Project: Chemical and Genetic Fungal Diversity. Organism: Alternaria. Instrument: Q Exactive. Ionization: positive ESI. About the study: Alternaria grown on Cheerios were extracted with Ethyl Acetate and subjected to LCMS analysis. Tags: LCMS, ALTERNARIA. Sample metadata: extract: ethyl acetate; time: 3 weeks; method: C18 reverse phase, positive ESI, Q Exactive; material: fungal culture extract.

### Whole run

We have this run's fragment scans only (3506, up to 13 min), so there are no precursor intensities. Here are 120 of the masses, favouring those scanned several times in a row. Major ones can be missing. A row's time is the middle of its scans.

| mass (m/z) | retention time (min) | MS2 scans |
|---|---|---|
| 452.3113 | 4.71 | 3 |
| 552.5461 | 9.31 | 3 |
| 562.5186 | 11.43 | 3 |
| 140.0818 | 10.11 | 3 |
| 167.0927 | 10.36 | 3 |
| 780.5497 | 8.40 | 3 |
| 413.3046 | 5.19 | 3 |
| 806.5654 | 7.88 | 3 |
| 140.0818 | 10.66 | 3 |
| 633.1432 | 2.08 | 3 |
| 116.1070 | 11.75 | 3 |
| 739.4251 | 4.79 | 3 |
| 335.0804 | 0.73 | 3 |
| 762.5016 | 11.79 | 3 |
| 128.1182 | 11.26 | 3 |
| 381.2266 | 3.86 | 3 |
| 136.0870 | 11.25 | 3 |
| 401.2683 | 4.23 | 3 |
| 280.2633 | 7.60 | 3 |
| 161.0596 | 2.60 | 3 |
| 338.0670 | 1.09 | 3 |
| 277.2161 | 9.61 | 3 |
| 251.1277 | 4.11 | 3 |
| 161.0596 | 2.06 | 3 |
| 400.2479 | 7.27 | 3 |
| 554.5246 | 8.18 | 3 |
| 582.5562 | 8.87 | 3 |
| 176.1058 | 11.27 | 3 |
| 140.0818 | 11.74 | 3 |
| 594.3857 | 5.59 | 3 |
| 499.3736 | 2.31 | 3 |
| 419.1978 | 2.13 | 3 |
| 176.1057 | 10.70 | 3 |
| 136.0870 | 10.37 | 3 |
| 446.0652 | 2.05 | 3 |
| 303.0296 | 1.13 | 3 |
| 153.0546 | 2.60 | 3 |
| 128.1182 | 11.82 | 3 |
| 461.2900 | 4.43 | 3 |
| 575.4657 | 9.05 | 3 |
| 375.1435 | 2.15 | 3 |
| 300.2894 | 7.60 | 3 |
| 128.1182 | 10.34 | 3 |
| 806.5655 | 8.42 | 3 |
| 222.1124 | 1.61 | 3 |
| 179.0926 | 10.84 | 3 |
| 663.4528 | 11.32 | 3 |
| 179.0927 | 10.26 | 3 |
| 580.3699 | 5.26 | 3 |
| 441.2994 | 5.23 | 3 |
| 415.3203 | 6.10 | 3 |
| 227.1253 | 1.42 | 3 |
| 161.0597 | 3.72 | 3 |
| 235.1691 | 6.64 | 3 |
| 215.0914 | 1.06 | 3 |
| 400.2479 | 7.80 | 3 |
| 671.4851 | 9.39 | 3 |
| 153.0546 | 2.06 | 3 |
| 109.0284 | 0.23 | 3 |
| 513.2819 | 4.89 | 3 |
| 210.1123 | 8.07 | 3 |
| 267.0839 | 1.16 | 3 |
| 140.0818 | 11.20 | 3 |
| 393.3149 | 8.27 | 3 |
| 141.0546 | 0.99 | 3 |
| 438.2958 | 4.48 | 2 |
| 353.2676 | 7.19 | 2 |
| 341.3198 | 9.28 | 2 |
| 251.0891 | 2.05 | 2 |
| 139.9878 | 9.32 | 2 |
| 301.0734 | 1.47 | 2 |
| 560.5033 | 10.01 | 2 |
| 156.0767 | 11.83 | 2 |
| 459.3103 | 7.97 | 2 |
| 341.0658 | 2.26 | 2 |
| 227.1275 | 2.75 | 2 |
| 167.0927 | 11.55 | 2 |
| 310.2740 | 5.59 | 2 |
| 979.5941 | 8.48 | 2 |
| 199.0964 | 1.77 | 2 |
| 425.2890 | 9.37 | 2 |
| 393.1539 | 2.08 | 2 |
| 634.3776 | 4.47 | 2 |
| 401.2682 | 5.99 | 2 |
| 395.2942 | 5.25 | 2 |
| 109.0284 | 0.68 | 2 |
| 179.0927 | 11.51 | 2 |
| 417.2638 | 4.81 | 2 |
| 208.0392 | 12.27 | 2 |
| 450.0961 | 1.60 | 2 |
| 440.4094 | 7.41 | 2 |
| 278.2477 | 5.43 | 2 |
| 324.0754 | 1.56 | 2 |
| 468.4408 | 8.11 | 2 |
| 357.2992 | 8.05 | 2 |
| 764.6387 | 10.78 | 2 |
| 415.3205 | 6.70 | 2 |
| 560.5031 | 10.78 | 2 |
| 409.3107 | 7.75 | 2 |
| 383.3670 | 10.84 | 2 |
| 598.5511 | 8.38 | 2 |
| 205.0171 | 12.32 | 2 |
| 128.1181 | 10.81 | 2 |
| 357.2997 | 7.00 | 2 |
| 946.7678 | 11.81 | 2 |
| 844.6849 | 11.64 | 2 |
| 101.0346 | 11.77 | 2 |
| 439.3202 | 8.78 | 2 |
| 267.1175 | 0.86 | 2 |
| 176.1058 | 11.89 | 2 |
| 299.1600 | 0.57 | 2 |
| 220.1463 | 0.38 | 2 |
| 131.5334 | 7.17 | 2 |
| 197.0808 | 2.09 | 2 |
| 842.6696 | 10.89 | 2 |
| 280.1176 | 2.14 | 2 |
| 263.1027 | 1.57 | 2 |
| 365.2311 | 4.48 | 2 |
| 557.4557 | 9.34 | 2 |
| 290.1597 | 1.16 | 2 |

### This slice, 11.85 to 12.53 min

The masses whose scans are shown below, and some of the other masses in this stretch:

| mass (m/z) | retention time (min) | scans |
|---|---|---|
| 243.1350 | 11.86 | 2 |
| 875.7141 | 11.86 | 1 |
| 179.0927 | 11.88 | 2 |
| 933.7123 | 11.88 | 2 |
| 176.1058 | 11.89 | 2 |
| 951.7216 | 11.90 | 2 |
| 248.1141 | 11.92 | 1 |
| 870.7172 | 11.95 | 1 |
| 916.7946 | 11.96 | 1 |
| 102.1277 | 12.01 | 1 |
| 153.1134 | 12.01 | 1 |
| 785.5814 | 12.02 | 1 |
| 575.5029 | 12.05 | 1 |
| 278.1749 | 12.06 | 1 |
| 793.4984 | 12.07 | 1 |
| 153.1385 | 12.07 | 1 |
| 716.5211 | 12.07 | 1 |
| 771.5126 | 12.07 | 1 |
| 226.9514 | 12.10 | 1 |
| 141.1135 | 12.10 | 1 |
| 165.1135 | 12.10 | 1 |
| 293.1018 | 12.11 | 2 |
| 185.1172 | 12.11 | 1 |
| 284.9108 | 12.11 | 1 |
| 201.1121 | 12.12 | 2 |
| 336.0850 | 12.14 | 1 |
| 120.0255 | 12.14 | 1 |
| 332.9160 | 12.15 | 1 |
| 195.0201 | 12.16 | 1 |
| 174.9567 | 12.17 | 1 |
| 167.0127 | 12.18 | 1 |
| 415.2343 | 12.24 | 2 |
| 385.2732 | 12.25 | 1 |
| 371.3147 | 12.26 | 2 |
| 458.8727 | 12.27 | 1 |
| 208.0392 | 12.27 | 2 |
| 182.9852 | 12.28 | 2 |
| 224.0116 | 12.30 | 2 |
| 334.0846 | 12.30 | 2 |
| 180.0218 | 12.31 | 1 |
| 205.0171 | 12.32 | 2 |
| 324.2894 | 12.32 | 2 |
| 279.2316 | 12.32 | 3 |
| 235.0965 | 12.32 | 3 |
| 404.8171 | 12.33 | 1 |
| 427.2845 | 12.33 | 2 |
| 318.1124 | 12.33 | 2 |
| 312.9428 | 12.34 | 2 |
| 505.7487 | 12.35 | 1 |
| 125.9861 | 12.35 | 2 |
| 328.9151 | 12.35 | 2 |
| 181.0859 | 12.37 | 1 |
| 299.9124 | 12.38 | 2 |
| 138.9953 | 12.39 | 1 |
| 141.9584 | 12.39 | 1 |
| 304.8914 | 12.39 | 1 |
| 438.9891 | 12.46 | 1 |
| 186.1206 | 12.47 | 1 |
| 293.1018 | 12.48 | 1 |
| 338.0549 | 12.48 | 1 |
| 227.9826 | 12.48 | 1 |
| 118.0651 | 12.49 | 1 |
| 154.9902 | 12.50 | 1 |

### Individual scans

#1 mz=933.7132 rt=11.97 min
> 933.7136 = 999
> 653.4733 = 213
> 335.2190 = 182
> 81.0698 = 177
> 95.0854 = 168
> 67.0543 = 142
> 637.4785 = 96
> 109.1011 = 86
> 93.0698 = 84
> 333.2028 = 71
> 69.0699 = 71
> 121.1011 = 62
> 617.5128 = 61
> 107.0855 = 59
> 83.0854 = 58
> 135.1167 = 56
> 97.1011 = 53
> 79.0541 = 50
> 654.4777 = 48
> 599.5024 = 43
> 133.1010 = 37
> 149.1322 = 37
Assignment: Ion formula probably C57H98NaO8+.
Peaks:
- m/z 933.7136 precursor
- m/z 653.4733 C39H66NaO6+
- m/z 637.4785 C39H66NaO5+
- m/z 335.2190 C18H32NaO4+
- m/z 333.2028 C18H30NaO4+
- m/z 149.1322 C11H17+
- m/z 135.1167 C10H15+
- m/z 133.1010 C10H13+
- m/z 109.1011 C8H13+
- m/z 107.0855 C8H11+
- m/z 97.1011 C7H13+
- m/z 95.0854 C7H11+
- m/z 93.0698 C7H9+
- m/z 83.0854 C6H11+
- m/z 81.0698 C6H9+
- m/z 79.0541 C6H7+
- m/z 69.0699 C5H9+
- m/z 67.0543 C5H7+

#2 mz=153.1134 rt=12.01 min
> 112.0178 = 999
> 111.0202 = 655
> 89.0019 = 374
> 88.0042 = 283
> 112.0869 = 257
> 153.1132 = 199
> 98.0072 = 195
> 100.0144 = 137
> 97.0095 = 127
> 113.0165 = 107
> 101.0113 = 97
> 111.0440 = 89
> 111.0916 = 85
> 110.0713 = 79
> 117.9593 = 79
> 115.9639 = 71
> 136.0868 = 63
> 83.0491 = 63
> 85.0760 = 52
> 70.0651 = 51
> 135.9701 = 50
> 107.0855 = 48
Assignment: Composition C7H13N4+; not identified further. This scan alone may not settle the call. Much of the strong signal is not assigned to this ion.

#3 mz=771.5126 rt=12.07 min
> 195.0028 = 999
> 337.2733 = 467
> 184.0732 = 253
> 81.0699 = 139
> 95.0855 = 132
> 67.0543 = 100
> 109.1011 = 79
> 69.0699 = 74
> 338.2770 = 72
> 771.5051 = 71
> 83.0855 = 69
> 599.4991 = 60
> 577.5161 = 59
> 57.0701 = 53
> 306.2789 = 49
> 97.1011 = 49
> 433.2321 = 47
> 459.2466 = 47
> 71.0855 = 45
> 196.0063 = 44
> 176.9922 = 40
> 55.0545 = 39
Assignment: Likely formula C40H77O10P ([M+Na]+, ion C40H77NaO10P+). Estimated probability 0.85. Likely class: Glycerophospholipids. This scan alone may not settle the call.
Peaks:
- m/z 599.4991 C37H68NaO4+
- m/z 577.5161 C35H70NaO4+
- m/z 459.2466 C21H41NaO7P+
- m/z 433.2321 C19H39NaO7P+
- m/z 337.2733 C21H37O3+
- m/z 195.0028 C3H9NaO6P+
- m/z 176.9922 C3H7NaO5P+
- m/z 109.1011 C8H13+
- m/z 97.1011 C7H13+
- m/z 95.0855 C7H11+
- m/z 83.0855 C6H11+
- m/z 81.0699 C6H9+
- m/z 71.0855 C5H11+
- m/z 69.0699 C5H9+
- m/z 67.0543 C5H7+
- m/z 57.0701 C4H9+

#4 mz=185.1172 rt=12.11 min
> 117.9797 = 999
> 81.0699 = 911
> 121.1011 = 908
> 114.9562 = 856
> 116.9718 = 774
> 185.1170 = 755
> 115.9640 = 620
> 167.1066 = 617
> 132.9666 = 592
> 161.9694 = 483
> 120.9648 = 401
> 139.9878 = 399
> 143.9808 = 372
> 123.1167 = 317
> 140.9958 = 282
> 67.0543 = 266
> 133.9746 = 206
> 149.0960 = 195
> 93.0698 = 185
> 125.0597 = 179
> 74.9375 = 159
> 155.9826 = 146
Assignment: Likely formula C10H16O3 ([M+H]+, ion C10H17O3+). Much of the strong signal is not assigned to this ion.

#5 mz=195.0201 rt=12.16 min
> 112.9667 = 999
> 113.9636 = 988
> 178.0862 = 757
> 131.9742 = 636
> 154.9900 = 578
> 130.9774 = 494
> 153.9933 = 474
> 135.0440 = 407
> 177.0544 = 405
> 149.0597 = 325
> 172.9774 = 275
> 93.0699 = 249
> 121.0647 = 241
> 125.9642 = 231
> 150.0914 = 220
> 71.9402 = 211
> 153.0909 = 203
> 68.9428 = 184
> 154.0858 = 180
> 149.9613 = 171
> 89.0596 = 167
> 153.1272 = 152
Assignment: Likely inorganic or metal-containing ion. This scan alone may not settle the call. Estimated probability 0.78.

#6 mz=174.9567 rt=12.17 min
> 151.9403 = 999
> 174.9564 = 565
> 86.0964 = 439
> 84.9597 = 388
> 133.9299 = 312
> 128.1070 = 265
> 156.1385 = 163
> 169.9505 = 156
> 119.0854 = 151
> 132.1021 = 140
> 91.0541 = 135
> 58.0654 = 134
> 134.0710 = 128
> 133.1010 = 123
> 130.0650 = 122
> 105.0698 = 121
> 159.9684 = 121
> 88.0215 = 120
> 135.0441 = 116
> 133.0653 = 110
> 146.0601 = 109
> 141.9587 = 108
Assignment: Likely inorganic or metal-containing ion. This scan alone may not settle the call. Estimated probability 0.78.

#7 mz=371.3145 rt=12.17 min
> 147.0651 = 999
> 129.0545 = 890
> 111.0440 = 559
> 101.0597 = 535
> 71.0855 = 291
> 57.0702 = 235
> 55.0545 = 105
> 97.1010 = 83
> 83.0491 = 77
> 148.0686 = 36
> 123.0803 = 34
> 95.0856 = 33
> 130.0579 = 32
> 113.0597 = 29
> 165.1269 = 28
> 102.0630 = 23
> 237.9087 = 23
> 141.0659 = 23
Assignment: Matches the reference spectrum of Di(2-ethylhexyl) adipate. Formula C22H42O4, ion [M+H]+, structure CCCCC(CC)COC(=O)CCCCC(=O)OCC(CC)CCCC. Belongs to Lipids and lipid-like molecules / Fatty Acyls.
Peaks:
- m/z 147.0651 C6H11O4+
- m/z 129.0545 C6H9O3+
- m/z 111.0440 C6H7O2+
- m/z 101.0597 C5H9O2+
- m/z 83.0491 C5H7O+
- m/z 71.0855 C5H11+
- m/z 57.0702 C4H9+ (piece *CCCC)
- m/z 55.0545 C4H7+

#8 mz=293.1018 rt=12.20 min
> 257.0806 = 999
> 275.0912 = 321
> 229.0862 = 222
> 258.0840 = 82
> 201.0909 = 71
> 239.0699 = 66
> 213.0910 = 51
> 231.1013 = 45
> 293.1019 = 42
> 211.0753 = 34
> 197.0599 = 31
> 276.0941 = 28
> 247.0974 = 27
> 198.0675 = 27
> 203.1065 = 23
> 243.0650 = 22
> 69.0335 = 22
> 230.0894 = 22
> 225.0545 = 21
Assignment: Putatively Altenuene (C15H16O6, [M+H]+): OC1C=C2c3cc(OC)cc(O)c3C(=O)OC2(C)CC1O.
Peaks:
- m/z 293.1019 precursor
- m/z 275.0912 C15H15O5+ loss of H2O
- m/z 257.0806 C15H13O4+ loss of 2 H2O
- m/z 247.0974 C14H15O4+ loss of CH2O2
- m/z 239.0699 C15H11O3+ loss of 3 H2O
- m/z 231.1013 C14H15O3+ loss of CH2O3
- m/z 229.0862 C14H13O3+ loss of CH2O2 + H2O
- m/z 225.0545 C14H9O3+
- m/z 213.0910 C14H13O2+ loss of CH4O4
- m/z 211.0753 C14H11O2+
- m/z 203.1065 C13H15O2+ loss of C2H2O4
- m/z 201.0909 C13H13O2+ loss of C2H4O4
- m/z 197.0599 C13H9O2+

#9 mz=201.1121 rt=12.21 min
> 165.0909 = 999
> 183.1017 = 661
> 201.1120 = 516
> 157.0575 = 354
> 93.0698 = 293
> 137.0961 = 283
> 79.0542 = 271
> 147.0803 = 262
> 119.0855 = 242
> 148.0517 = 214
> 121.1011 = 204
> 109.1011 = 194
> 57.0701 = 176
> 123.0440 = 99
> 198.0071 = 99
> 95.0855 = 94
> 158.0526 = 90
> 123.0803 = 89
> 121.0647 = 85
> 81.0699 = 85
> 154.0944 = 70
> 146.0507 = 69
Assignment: Likely formula C10H16O4 ([M+H]+, ion C10H17O4+). Estimated probability 0.91.
Peaks:
- m/z 201.1120 precursor
- m/z 183.1017 C10H15O3+ loss of H2O
- m/z 165.0909 C10H13O2+ loss of 2 H2O
- m/z 147.0803 C10H11O+ loss of 3 H2O
- m/z 137.0961 C9H13O+ loss of CH2O2 + H2O
- m/z 123.0803 C8H11O+ loss of C2H6O3
- m/z 123.0440 C7H7O2+
- m/z 121.0647 C8H9O+
- m/z 119.0855 C9H11+
- m/z 109.1011 C8H13+ loss of C2H4O4
- m/z 95.0855 C7H11+
- m/z 93.0698 C7H9+
- m/z 81.0699 C6H9+
- m/z 79.0542 C6H7+
- m/z 57.0701 C4H9+

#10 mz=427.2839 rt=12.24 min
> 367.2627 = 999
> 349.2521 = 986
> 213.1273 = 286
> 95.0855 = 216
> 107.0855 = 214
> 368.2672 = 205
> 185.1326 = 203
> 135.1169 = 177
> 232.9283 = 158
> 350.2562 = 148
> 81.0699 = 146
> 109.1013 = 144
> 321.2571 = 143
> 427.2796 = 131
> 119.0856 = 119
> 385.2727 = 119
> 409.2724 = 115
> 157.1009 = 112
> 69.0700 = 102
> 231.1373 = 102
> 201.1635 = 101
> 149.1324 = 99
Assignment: Composition C27H39O4+; not identified further. Estimated probability 0.99.
Peaks:
- m/z 427.2796 precursor
- m/z 409.2724 C27H37O3+ loss of H2O
- m/z 385.2727 C25H37O3+ loss of C2H2O
- m/z 367.2627 C25H35O2+ loss of C2H4O2
- m/z 349.2521 C25H33O+ loss of C2H6O3
- m/z 321.2571 C24H33+
- m/z 231.1373 C15H19O2+
- m/z 213.1273 C15H17O+
- m/z 201.1635 C15H21+
- m/z 185.1326 C14H17+
- m/z 157.1009 C12H13+
- m/z 149.1324 C11H17+
- m/z 135.1169 C10H15+
- m/z 119.0856 C9H11+
- m/z 109.1013 C8H13+
- m/z 107.0855 C8H11+
- m/z 95.0855 C7H11+
- m/z 81.0699 C6H9+
- m/z 69.0700 C5H9+

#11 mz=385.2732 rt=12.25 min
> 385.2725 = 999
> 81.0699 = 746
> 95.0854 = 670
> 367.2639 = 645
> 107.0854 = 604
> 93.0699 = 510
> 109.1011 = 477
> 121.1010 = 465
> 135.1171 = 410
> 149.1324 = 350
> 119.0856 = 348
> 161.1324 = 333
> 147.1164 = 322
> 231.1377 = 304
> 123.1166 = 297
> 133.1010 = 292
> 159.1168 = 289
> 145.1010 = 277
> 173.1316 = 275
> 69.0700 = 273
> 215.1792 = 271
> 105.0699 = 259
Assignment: Composition C25H37O3+; not identified further. Estimated probability 1.00. Likely class: Prenol lipids.
Peaks:
- m/z 385.2725 precursor
- m/z 367.2639 C25H35O2+ loss of H2O
- m/z 231.1377 C15H19O2+
- m/z 215.1792 C16H23+
- m/z 173.1316 C13H17+
- m/z 161.1324 C12H17+
- m/z 159.1168 C12H15+
- m/z 149.1324 C11H17+
- m/z 147.1164 C11H15+
- m/z 145.1010 C11H13+
- m/z 135.1171 C10H15+
- m/z 133.1010 C10H13+
- m/z 123.1166 C9H15+
- m/z 119.0856 C9H11+
- m/z 109.1011 C8H13+
- m/z 107.0854 C8H11+
- m/z 105.0699 C8H9+
- m/z 95.0854 C7H11+
- m/z 93.0699 C7H9+
- m/z 81.0699 C6H9+
- m/z 69.0700 C5H9+

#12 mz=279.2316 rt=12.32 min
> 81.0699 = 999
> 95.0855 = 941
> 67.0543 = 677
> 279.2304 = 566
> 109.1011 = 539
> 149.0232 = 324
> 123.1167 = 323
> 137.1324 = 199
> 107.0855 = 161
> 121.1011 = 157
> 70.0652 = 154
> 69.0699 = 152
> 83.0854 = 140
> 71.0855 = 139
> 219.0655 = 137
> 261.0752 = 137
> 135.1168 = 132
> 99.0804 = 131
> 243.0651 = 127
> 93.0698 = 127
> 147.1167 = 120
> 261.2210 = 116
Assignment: Precursor loses H2O to 261.2210. Low-mass fragments fit 147.1167 C11H15+, 137.1324 C10H17+, 135.1168 C10H15+, 123.1167 C9H15+, 109.1011 C8H13+, 107.0855 C8H11+, 99.0804 C6H11O+, 95.0855 C7H11+, 93.0698 C7H9+, 83.0854 C6H11+, 81.0699 C6H9+, 71.0855 C5H11+, 70.0652 C4H8N+, 69.0699 C5H9+, 67.0543 C5H7+. Possible markers: 70.0652 (proline immonium).

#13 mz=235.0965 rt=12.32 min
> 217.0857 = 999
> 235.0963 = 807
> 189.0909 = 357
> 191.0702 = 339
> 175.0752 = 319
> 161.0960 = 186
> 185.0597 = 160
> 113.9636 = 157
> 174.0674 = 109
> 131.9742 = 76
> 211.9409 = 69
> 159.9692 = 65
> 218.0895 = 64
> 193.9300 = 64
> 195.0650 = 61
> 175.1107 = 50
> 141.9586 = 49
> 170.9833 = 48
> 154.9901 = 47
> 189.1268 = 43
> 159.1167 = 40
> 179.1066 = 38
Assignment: Likely formula C13H14O4 ([M+H]+, ion C13H15O4+). Estimated probability 0.83.
Peaks:
- m/z 235.0963 precursor
- m/z 217.0857 C13H13O3+ loss of H2O
- m/z 195.0650 C10H11O4+ loss of C3H4
- m/z 191.0702 C11H11O3+ loss of C2H4O
- m/z 189.0909 C12H13O2+ loss of CH2O2
- m/z 185.0597 C12H9O2+
- m/z 175.0752 C11H11O2+ loss of C2H4O2
- m/z 174.0674 C11H10O2+•
- m/z 161.0960 C11H13O+ loss of C2H2O3

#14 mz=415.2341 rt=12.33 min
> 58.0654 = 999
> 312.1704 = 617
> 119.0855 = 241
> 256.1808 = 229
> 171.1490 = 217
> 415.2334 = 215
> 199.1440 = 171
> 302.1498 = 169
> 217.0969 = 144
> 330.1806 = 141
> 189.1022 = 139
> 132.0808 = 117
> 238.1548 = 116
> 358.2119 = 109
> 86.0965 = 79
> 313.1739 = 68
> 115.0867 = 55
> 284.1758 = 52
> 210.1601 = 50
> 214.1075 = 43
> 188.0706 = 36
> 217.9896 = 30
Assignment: [M+H]+ of C22H30N4O4. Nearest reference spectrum Tentoxin, C1(=O)C(CC(C)C)NC(=O)C(C)N(C)C(=O)CNC(=O)C(=Cc2ccccc2)N1C; the fit is partial, so an isomer is as likely. (Carboxylic acids and derivatives).
Peaks:
- m/z 415.2334 precursor
- m/z 358.2119 C20H28N3O3+ loss of C2H3NO
- m/z 330.1806 C18H24N3O3+ loss of C4H7NO
- m/z 312.1704 C18H22N3O2+
- m/z 302.1498 C16H20N3O3+
- m/z 284.1758 C17H22N3O+
- m/z 256.1808 C16H22N3+
- m/z 238.1548 C12H20N3O2+
- m/z 217.0969 C12H13N2O2+
- m/z 210.1601 C11H20N3O+
- m/z 199.1440 C10H19N2O2+
- m/z 189.1022 C11H13N2O+
- m/z 188.0706 C11H10NO2+
- m/z 171.1490 C9H19N2O+
- m/z 132.0808 C9H10N+
- m/z 115.0867 C5H11N2O+
- m/z 86.0965 C5H12N+
- m/z 58.0654 C3H8N+

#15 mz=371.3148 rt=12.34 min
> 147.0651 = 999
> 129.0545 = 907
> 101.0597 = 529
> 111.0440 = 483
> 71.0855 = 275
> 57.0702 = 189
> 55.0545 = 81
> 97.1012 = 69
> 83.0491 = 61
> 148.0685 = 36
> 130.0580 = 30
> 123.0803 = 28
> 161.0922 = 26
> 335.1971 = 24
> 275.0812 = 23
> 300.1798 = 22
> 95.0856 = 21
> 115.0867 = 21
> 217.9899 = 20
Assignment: [M+H]+ of Di(2-ethylhexyl) adipate (C22H42O4); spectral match. CCCCC(CC)COC(=O)CCCCC(=O)OCC(CC)CCCC.
Peaks:
- m/z 147.0651 C6H11O4+
- m/z 129.0545 C6H9O3+
- m/z 111.0440 C6H7O2+
- m/z 101.0597 C5H9O2+
- m/z 71.0855 C5H11+
- m/z 57.0702 C4H9+ (piece *CCCC)
- m/z 55.0545 C4H7+

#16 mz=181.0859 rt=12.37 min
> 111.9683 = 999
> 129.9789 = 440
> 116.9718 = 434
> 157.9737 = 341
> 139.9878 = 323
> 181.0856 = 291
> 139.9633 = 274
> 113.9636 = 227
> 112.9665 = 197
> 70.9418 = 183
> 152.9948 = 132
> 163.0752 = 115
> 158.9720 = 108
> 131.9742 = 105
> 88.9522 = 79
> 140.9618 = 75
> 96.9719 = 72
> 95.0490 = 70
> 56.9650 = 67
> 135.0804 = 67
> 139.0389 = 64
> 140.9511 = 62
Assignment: Ion formula probably C10H13O3+. This ion alone may not settle the call. Much of the strong signal is not assigned to this ion.

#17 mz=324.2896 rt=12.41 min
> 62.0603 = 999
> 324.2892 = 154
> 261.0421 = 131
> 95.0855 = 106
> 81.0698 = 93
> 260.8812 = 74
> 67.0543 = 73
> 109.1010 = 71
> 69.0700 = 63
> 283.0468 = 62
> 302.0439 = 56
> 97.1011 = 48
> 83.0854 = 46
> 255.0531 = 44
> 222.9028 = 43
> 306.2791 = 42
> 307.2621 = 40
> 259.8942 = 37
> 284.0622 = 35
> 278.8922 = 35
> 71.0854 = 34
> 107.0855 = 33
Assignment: Fragments are those of a N-acylethanolamine. Mass fits NAE 18:2, C20H37NO2, as [M+H]+.
Peaks:
- m/z 324.2892 precursor
- m/z 306.2791 C20H36NO+ loss of H2O
- m/z 109.1010 C8H13+
- m/z 97.1011 C7H13+
- m/z 95.0855 C7H11+
- m/z 83.0854 C6H11+
- m/z 81.0698 C6H9+
- m/z 69.0700 C5H9+
- m/z 67.0543 C5H7+
- m/z 62.0603 C2H8NO+

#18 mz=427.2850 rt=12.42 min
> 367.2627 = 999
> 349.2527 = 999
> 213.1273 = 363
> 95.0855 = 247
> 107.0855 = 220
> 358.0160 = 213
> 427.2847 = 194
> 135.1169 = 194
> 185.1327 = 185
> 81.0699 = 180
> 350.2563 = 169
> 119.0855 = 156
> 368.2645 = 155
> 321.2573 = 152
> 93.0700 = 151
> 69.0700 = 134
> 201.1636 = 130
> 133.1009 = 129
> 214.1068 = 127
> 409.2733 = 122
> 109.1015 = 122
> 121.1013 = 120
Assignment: Composition C27H39O4+; not identified further. Estimated probability 0.99.
Peaks:
- m/z 427.2847 precursor
- m/z 409.2733 C27H37O3+ loss of H2O
- m/z 367.2627 C25H35O2+ loss of C2H4O2
- m/z 349.2527 C25H33O+ loss of C2H6O3
- m/z 321.2573 C24H33+
- m/z 213.1273 C15H17O+
- m/z 201.1636 C15H21+
- m/z 185.1327 C14H17+
- m/z 135.1169 C10H15+
- m/z 133.1009 C10H13+
- m/z 119.0855 C9H11+
- m/z 109.1015 C8H13+
- m/z 107.0855 C8H11+
- m/z 95.0855 C7H11+
- m/z 93.0700 C7H9+
- m/z 81.0699 C6H9+
- m/z 69.0700 C5H9+

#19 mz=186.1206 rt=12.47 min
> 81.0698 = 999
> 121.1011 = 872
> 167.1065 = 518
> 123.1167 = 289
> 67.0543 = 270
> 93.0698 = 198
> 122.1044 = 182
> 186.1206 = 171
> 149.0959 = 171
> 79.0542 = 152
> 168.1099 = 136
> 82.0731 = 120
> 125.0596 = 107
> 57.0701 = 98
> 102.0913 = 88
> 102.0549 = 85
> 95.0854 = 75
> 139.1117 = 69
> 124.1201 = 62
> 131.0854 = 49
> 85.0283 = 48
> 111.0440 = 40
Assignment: Likely formula C10H16O3 ([M+H]+, ion C10H17O3+). What was isolated is the M+1 isotope of that ion. Estimated probability 0.88.

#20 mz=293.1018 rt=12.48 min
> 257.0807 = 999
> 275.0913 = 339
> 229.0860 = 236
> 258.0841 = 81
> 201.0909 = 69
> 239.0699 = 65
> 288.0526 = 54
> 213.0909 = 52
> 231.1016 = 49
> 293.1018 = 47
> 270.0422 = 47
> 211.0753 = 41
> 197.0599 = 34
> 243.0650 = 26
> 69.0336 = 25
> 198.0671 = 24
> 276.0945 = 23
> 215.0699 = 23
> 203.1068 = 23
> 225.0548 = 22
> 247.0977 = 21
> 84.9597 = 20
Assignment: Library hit: Altenuene; C15H16O6; [M+H]+; COc1cc(O)c2c(c1)C1=CC(O)C(O)CC1(C)OC2=O. Class: Organoheterocyclic compounds > Benzopyrans.
Peaks:
- m/z 293.1018 precursor
- m/z 275.0913 C15H15O5+ loss of H2O
- m/z 257.0807 C15H13O4+ loss of 2 H2O
- m/z 239.0699 C15H11O3+ loss of 3 H2O
- m/z 231.1016 C14H15O3+ loss of CH2O3
- m/z 229.0860 C14H13O3+ loss of CH2O2 + H2O
- m/z 225.0548 C14H9O3+
- m/z 215.0699 C13H11O3+ loss of C2H6O3
- m/z 213.0909 C14H13O2+ loss of CH4O4
- m/z 211.0753 C14H11O2+
- m/z 203.1068 C13H15O2+ loss of C2H2O4
- m/z 201.0909 C13H13O2+ loss of C2H4O4
- m/z 197.0599 C13H9O2+
- m/z 69.0336 C4H5O+

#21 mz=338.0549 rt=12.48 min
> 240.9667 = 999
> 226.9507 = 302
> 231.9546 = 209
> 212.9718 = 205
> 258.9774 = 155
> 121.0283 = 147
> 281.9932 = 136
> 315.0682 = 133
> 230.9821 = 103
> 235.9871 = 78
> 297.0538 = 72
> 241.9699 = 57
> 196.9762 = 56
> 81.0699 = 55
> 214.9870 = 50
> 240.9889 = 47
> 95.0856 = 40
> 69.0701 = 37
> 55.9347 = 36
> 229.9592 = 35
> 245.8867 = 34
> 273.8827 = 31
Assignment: Likely inorganic or metal-containing ion. Estimated probability 0.80.

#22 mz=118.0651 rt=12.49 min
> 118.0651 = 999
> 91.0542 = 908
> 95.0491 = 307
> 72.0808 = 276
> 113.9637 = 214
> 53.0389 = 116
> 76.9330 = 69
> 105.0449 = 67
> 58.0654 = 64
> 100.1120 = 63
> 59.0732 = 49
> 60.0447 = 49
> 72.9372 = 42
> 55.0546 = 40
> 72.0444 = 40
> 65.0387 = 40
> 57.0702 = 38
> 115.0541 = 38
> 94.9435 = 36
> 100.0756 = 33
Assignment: Composition C8H8N+; not identified further. Estimated probability 0.94.
Peaks:
- m/z 118.0651 precursor
- m/z 91.0542 C7H7+ loss of HCN
- m/z 65.0387 C5H5+ loss of C3H3N
- m/z 53.0389 C4H5+ loss of C4H3N

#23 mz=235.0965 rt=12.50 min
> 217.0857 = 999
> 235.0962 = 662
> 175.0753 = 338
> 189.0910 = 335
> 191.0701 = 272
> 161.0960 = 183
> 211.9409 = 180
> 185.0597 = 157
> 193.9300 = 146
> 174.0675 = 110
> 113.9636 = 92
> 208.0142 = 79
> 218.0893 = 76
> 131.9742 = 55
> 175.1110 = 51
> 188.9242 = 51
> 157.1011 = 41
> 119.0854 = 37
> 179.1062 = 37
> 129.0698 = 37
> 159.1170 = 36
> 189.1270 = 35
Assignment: Likely formula C13H14O4 ([M+H]+, ion C13H15O4+). Estimated probability 0.86.
Peaks:
- m/z 235.0962 precursor
- m/z 217.0857 C13H13O3+ loss of H2O
- m/z 191.0701 C11H11O3+ loss of C2H4O
- m/z 189.0910 C12H13O2+ loss of CH2O2
- m/z 185.0597 C12H9O2+
- m/z 175.0753 C11H11O2+ loss of C2H4O2
- m/z 174.0675 C11H10O2+•
- m/z 161.0960 C11H13O+ loss of C2H2O3
- m/z 157.1011 C12H13+ loss of CH2O4

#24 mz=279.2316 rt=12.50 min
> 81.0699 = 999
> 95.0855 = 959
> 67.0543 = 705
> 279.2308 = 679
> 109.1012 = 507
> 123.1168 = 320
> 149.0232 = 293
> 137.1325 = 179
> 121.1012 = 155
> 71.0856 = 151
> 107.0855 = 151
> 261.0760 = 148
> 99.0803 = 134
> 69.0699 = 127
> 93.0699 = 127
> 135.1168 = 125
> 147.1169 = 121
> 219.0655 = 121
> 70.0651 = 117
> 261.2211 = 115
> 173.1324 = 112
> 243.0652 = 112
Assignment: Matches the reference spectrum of FA 18:2;O: C18H32O3, ion [M+H-H2O]+. Only the carbons, unsaturation and extra oxygens of the chain are known.
Peaks:
- m/z 279.2308 precursor
- m/z 261.2211 C18H29O+ loss of H2O
- m/z 147.1169 C11H15+
- m/z 137.1325 C10H17+
- m/z 135.1168 C10H15+
- m/z 123.1168 C9H15+
- m/z 109.1012 C8H13+
- m/z 107.0855 C8H11+
- m/z 99.0803 C6H11O+
- m/z 95.0855 C7H11+
- m/z 93.0699 C7H9+
- m/z 81.0699 C6H9+
- m/z 71.0856 C5H11+
- m/z 69.0699 C5H9+
- m/z 67.0543 C5H7+

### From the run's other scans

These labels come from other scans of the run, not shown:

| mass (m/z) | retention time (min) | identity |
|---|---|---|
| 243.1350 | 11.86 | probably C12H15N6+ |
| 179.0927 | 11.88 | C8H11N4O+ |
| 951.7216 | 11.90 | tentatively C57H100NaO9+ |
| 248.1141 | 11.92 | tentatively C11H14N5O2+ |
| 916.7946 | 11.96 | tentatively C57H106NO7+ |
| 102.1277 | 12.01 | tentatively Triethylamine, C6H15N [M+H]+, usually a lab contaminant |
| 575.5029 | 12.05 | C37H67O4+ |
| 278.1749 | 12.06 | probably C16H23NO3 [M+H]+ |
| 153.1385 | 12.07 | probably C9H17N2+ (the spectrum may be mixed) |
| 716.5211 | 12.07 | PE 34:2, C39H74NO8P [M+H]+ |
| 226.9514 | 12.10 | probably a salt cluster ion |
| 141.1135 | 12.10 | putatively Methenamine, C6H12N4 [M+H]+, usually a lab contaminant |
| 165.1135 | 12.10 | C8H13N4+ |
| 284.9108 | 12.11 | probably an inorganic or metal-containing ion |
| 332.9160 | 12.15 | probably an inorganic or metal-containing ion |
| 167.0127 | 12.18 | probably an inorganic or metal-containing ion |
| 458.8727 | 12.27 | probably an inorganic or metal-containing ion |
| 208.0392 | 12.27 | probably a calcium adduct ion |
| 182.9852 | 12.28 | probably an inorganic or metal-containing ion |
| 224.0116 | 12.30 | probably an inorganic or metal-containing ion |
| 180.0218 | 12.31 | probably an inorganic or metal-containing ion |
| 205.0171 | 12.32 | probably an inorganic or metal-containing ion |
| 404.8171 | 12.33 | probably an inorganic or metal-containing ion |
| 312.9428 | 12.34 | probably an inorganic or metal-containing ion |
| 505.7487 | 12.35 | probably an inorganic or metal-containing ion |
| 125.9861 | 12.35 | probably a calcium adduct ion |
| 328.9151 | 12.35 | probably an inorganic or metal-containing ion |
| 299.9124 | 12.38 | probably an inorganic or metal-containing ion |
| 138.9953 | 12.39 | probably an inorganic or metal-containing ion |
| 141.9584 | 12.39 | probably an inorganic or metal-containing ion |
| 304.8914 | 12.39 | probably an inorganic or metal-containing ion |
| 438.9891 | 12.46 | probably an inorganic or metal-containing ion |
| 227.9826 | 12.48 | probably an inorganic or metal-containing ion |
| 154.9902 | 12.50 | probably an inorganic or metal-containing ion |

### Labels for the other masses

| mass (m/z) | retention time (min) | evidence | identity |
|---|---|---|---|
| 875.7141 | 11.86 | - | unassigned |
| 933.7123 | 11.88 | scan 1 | tentatively C57H98NaO8+ |
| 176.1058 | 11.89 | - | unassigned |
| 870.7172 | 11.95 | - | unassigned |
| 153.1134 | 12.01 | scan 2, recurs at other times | probably C7H13N4+ (the spectrum may be mixed) (perhaps background, or a peak's tail) |
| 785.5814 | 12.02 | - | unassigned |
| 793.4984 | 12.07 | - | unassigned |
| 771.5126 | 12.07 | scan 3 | probably C40H77O10P [M+Na]+ |
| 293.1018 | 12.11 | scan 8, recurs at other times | putatively Altenuene, C15H16O6 [M+H]+ (perhaps background, or a peak's tail) |
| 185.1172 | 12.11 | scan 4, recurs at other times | probably C10H16O3 [M+H]+ (the spectrum may be mixed) (perhaps background, or a peak's tail) |
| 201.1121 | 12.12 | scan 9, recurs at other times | probably C10H16O4 [M+H]+ (perhaps background, or a peak's tail) |
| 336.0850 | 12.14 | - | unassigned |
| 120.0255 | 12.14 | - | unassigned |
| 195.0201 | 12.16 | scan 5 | probably an inorganic or metal-containing ion |
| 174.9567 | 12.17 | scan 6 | probably an inorganic or metal-containing ion |
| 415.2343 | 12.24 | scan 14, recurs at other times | tentatively Tentoxin or an isomer, C22H30N4O4 [M+H]+ (perhaps background, or a peak's tail) |
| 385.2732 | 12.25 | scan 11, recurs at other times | C25H37O3+ (perhaps background, or a peak's tail) |
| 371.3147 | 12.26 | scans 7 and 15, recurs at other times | putatively Di(2-ethylhexyl) adipate, C22H42O4 [M+H]+, usually a lab contaminant (perhaps background, or a peak's tail) |
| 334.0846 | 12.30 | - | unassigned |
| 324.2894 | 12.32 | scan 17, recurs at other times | NAE 18:2, C20H37NO2 [M+H]+ (perhaps background, or a peak's tail) |
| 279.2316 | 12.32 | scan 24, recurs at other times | putatively FA 18:2;O, C18H32O3 [M+H-H2O]+ (perhaps background, or a peak's tail) |
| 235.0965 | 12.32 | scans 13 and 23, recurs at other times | probably C13H14O4 [M+H]+ (perhaps background, or a peak's tail) |
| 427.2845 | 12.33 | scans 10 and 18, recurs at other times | C27H39O4+ (perhaps background, or a peak's tail) |
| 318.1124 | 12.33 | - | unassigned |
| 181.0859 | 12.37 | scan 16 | tentatively C10H13O3+ (the spectrum may be mixed) |
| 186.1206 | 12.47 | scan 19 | perhaps an isotope peak of C10H17O3+ |
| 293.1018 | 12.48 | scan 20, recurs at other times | putatively Altenuene, C15H16O6 [M+H]+ (perhaps background, or a peak's tail) |
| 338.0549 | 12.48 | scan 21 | probably an inorganic or metal-containing ion |
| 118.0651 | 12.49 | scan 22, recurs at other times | C8H8N+ (perhaps background, or a peak's tail) |